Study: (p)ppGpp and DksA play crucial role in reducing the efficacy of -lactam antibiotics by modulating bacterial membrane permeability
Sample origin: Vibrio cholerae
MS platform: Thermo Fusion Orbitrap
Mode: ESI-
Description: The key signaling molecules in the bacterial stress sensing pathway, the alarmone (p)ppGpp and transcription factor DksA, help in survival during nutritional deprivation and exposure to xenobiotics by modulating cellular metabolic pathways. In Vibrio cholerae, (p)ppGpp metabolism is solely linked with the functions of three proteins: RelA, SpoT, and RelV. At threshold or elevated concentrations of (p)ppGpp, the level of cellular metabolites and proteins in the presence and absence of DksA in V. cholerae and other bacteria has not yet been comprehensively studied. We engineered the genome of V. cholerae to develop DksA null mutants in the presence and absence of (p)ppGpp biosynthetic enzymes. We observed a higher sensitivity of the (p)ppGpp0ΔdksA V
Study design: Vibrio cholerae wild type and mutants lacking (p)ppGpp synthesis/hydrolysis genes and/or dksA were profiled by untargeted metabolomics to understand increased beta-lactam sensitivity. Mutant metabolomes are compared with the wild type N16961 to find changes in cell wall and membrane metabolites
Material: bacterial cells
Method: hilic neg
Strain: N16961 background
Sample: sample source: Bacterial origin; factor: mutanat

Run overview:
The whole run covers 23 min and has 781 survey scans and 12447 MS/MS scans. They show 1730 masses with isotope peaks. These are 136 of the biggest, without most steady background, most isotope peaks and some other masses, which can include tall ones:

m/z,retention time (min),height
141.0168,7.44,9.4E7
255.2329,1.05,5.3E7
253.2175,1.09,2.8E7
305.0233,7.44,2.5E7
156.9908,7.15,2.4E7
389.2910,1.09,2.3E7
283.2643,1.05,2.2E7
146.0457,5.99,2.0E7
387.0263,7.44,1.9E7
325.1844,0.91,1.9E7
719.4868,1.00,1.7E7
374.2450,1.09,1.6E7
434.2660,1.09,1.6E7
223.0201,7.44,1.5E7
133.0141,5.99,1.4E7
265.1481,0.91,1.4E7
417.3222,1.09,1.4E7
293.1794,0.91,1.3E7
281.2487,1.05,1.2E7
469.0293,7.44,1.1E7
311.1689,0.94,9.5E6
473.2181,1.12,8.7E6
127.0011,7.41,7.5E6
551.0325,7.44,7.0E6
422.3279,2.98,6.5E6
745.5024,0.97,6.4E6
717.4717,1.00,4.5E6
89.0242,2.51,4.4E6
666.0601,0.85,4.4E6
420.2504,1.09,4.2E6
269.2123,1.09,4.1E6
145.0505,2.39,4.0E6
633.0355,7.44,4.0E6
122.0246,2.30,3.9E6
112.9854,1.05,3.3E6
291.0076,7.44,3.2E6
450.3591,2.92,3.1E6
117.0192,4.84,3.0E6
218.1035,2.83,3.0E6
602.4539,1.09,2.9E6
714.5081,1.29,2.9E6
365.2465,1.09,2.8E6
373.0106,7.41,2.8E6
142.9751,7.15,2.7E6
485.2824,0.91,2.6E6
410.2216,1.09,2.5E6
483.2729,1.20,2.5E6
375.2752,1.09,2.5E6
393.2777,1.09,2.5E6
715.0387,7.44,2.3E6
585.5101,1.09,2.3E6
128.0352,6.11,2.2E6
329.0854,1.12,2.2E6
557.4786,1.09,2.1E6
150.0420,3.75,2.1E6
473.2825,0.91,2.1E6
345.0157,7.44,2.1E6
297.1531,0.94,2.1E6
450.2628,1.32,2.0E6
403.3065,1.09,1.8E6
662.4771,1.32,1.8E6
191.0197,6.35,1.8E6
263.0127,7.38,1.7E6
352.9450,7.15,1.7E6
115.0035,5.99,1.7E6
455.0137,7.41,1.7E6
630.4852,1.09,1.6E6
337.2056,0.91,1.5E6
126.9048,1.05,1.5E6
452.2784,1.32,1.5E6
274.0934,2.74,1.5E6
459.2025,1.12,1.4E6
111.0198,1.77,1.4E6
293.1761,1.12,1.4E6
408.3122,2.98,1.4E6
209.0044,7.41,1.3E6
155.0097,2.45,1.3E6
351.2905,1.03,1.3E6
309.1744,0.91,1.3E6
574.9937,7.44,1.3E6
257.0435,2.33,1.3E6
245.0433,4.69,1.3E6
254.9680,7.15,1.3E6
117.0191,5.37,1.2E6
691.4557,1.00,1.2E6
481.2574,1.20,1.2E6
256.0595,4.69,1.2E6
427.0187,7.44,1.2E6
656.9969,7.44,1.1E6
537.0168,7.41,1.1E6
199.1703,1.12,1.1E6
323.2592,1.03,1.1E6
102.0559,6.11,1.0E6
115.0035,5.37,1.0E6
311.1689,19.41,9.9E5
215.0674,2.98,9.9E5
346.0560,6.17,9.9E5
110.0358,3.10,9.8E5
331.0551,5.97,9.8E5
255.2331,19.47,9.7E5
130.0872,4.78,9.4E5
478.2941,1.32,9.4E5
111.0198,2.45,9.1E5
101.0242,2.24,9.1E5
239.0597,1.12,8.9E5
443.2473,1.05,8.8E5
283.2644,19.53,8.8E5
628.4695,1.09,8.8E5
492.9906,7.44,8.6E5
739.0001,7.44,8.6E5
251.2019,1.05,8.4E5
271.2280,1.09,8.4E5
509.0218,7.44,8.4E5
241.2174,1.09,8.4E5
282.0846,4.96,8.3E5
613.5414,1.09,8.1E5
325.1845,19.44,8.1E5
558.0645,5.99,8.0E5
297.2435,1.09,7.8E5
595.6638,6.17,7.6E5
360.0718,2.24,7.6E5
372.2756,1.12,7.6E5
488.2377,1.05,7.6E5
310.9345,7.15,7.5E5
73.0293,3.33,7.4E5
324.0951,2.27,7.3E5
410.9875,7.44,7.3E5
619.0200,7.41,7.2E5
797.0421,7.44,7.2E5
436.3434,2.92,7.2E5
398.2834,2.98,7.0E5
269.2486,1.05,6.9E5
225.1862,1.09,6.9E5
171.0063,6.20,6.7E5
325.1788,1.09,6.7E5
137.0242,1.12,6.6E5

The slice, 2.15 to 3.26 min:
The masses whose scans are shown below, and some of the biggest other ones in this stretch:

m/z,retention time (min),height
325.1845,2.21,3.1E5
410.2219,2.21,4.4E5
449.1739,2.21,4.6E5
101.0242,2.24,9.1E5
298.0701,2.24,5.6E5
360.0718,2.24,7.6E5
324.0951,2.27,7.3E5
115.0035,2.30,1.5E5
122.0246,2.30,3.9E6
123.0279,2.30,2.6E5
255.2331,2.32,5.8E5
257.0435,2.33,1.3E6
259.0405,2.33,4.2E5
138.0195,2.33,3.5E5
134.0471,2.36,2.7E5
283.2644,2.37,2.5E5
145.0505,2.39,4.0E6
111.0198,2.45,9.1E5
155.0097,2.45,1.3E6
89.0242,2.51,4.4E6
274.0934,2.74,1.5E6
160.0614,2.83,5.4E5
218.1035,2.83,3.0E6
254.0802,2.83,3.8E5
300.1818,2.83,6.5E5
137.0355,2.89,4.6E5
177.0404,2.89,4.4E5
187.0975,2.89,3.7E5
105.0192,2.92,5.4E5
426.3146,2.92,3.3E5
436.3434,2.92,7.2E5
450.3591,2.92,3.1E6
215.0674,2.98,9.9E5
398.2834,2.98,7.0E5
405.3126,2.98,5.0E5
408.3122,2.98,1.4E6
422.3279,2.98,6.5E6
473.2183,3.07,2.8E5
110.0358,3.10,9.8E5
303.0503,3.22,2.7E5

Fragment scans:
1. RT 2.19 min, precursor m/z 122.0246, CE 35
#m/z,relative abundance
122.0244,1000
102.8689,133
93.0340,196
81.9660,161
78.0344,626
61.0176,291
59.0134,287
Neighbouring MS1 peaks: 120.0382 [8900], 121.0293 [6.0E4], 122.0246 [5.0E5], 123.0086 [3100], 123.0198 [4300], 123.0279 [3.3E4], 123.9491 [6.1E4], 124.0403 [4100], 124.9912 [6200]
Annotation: Ion C6H4NO2-, likely [M-H]- of C6H5NO2; structure open.

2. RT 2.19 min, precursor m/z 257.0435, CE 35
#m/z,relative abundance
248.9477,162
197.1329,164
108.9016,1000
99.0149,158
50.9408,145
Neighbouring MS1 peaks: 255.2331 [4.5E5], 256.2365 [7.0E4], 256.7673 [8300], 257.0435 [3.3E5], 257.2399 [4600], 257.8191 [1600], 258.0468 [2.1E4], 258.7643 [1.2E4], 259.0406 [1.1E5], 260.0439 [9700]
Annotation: Likely inorganic or metal-containing ion. Estimated probability 0.65.

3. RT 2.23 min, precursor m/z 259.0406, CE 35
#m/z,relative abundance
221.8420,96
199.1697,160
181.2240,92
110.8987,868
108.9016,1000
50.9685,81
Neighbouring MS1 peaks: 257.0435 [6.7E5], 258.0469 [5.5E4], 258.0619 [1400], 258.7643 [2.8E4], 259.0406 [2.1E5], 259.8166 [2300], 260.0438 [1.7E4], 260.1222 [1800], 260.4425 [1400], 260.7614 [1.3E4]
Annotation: Likely inorganic or metal-containing ion. Estimated probability 0.80.

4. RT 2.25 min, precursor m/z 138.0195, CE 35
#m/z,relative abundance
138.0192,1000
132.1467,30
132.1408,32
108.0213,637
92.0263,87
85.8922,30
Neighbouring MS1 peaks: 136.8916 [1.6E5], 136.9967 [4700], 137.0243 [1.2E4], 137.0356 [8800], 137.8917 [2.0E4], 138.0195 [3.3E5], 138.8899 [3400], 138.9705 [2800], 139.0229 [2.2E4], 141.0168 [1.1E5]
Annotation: Ion C6H4NO3-, likely [M-H]- of C6H5NO3; structure open.

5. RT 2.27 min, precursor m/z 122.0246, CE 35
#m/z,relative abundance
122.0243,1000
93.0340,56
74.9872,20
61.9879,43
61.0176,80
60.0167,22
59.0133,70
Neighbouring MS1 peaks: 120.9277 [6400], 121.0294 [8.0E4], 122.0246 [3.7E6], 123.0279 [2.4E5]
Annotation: Ion formula C6H4NO2-; adduct and structure open. A better scan would help confirm this.

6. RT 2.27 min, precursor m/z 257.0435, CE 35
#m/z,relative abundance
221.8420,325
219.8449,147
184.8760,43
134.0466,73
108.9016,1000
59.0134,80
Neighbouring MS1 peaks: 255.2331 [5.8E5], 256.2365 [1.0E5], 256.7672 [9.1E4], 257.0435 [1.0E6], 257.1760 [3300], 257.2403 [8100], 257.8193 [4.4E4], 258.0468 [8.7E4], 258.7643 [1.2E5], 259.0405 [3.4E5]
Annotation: Likely inorganic or metal-containing ion. Estimated probability 0.80.

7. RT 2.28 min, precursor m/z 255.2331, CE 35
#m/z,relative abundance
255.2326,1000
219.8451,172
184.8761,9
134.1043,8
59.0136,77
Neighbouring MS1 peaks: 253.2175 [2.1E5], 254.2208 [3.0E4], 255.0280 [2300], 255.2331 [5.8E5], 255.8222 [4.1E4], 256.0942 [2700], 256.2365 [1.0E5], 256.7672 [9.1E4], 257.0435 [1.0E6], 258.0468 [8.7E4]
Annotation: Ion formula C16H31O2-; adduct and structure open. Possibly formed in the source.

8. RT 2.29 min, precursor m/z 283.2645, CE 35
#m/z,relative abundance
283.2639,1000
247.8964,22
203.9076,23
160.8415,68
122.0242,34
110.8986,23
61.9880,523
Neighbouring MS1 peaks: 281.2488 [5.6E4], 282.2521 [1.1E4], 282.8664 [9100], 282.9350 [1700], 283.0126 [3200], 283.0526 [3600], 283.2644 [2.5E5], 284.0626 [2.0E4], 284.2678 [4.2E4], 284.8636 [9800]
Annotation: Best ion formula, uncertain: C18H35O2-.

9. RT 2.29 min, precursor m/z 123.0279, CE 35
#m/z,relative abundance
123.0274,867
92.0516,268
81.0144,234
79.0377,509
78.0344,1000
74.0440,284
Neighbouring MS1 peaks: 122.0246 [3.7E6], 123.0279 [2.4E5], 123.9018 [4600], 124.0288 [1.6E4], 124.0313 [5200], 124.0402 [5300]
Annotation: Ion formula C6H4NO2-; adduct and structure open. What was isolated is the M+1 isotope of that ion.

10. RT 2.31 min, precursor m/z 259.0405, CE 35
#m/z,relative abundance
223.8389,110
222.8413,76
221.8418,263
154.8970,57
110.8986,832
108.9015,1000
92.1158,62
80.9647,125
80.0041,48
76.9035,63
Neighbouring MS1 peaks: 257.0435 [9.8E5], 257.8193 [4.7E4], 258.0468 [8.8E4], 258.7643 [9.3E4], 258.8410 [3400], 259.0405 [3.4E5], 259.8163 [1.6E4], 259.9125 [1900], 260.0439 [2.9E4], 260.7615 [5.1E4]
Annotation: Likely inorganic or metal-containing ion. Estimated probability 0.80.

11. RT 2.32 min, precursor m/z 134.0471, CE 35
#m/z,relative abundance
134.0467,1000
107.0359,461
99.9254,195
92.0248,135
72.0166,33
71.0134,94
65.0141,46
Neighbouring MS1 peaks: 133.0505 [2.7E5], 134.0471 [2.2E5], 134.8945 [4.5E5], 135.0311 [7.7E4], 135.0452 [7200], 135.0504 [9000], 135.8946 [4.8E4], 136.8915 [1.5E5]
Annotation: [M-H]- of C5H5N5, probably Adenine, Nc1nc[nH]c2ncnc1-2. Estimated probability 0.74.
Candidates for C5H5N5 [M-H]-, with the chance of each:
  Adenine, Nc1nc[nH]c2ncnc1-2 74%
  none of these 26%
Peak assignments:
  134.0467 precursor
  107.0359 C4H3N4- (loss of HCN)
  92.0248 C4H2N3- (loss of CH2N2)
  65.0141 C3HN2- (loss of C2H3N3)

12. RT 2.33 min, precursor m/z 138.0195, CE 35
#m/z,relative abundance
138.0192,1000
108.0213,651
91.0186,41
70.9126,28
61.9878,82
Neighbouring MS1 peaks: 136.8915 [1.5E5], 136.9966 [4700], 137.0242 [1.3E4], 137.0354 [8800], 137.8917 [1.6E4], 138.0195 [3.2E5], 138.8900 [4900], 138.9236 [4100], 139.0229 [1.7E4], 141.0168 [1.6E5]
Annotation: Ion formula C6H4NO3-; adduct and structure open.

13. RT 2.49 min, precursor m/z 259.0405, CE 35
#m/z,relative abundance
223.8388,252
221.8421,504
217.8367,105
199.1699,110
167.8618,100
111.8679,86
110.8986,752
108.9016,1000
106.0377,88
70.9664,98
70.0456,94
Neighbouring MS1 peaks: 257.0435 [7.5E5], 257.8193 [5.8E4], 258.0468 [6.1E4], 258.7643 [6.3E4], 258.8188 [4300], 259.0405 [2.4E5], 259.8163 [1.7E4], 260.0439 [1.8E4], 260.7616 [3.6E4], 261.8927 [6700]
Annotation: Likely inorganic or metal-containing ion. Estimated probability 0.80.

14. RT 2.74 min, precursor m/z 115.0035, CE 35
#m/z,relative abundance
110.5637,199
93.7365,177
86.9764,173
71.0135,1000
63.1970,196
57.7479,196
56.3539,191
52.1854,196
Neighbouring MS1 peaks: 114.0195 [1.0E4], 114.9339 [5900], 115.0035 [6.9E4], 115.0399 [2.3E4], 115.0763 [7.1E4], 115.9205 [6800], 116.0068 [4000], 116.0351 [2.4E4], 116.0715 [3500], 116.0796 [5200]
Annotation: Ion formula C4H3O4-; adduct and structure open. A better scan would help confirm this. The spectrum may be mixed.

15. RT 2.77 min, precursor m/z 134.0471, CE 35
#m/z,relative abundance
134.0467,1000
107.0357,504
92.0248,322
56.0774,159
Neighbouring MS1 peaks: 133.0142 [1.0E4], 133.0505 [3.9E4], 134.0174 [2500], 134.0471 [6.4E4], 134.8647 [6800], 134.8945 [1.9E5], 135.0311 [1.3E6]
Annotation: Ion formula C5H4N5-; adduct and structure open. Estimated probability 1.00.
Peak assignments:
  134.0467 precursor
  107.0357 C4H3N4- (loss of HCN)
  92.0248 C4H2N3- (loss of CH2N2)

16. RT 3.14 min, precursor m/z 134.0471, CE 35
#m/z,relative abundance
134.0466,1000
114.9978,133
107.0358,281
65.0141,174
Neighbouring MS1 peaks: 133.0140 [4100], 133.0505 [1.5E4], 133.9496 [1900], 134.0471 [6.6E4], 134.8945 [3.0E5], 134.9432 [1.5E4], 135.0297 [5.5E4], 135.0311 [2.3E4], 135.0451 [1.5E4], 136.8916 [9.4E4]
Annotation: Ion C5H4N5-, likely [M-H]- of C5H5N5; structure open. Estimated probability 0.92.
Candidates for C5H5N5 [M-H]-, with the chance of each:
  Adenine, Nc1nc[nH]c2ncnc1-2 32%
  1H-Pyrazolo[3,4-d]pyrimidin-4-amine, Nc1ncnc2[nH]ncc12 5%
  none of these 63%
Peak assignments:
  134.0466 precursor
  107.0358 C4H3N4- (loss of HCN)
  65.0141 C3HN2- (loss of C2H3N3)

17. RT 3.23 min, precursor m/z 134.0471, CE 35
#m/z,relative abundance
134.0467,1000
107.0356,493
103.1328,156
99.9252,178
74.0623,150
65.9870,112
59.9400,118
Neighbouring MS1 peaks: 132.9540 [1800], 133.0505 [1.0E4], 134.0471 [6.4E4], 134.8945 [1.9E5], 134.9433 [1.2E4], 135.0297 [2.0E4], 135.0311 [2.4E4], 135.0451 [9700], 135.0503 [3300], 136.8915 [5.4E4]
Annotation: Ion formula C5H4N5-; adduct and structure open. A better scan would help confirm this.

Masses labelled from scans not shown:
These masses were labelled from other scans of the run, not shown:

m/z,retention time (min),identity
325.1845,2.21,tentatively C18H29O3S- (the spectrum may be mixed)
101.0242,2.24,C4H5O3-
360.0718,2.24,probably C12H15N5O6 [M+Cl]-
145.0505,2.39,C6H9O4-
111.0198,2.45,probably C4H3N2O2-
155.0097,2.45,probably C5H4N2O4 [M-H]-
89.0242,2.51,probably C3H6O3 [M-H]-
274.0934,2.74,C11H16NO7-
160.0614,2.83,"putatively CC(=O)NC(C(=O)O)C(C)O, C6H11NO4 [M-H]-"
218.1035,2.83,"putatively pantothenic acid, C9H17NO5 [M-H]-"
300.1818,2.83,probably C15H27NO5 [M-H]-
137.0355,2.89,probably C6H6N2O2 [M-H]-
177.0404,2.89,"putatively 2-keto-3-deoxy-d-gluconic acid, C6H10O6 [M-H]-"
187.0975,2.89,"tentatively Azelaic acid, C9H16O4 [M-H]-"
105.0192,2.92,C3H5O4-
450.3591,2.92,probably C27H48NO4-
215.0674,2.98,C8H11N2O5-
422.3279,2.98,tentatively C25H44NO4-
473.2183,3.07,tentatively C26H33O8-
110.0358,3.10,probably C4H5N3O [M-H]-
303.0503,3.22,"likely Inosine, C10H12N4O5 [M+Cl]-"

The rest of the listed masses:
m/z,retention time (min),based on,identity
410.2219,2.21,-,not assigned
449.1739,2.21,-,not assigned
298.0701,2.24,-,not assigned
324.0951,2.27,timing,probably [M-H]- of the molecule that gives 360.0718 (C12H15N5O6)
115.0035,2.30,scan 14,probably C4H3O4- (the spectrum may be mixed)
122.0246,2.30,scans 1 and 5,probably C6H5NO2 [M-H]-
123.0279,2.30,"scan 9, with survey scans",probably an isotope peak of 122.0246
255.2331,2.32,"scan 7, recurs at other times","probably C16H31O2- (perhaps background, or a peak's tail)"
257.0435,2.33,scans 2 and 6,probably an inorganic or metal-containing ion
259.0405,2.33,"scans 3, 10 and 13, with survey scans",probably an isotope peak of 257.0435
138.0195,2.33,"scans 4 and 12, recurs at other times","probably C6H5NO3 [M-H]- (perhaps background, or a peak's tail)"
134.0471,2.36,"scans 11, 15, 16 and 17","likely Adenine, C5H5N5 [M-H]-"
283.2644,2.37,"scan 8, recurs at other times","tentatively C18H35O2- (perhaps background, or a peak's tail)"
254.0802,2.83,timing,probably [M+Cl]- of the molecule that gives 218.1035 (putatively pantothenic acid)
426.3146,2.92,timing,probably [M+Cl]- of the molecule that gives 450.3591 (C25H45NO2)
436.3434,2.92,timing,probably [M+HCOO]- of the molecule that gives 450.3591 (C25H45NO2)
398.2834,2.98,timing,probably [M+Cl]- of the molecule that gives 422.3279 (tentatively C23H41NO2)
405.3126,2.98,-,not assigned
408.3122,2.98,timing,probably [M+HCOO]- of the molecule that gives 422.3279 (tentatively C23H41NO2)

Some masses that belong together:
- At 2.24 min, 2 masses probably come from one molecule, C12H15N5O6: 360.0718 [M+Cl]- and 324.0951 [M-H]-.
- At 2.83 min, 2 masses probably come from one molecule, putatively pantothenic acid (C9H17NO5): 218.1035 [M-H]- and 254.0802 [M+Cl]-.
- At 2.92 min, 3 masses probably come from one molecule, C25H45NO2: 450.3591 [M+CH3COO]-, 436.3434 [M+HCOO]- and 426.3146 [M+Cl]-.
- At 2.98 min, 3 masses probably come from one molecule, C23H41NO2: 422.3279 [M+CH3COO]-, 408.3122 [M+HCOO]- and 398.2834 [M+Cl]-.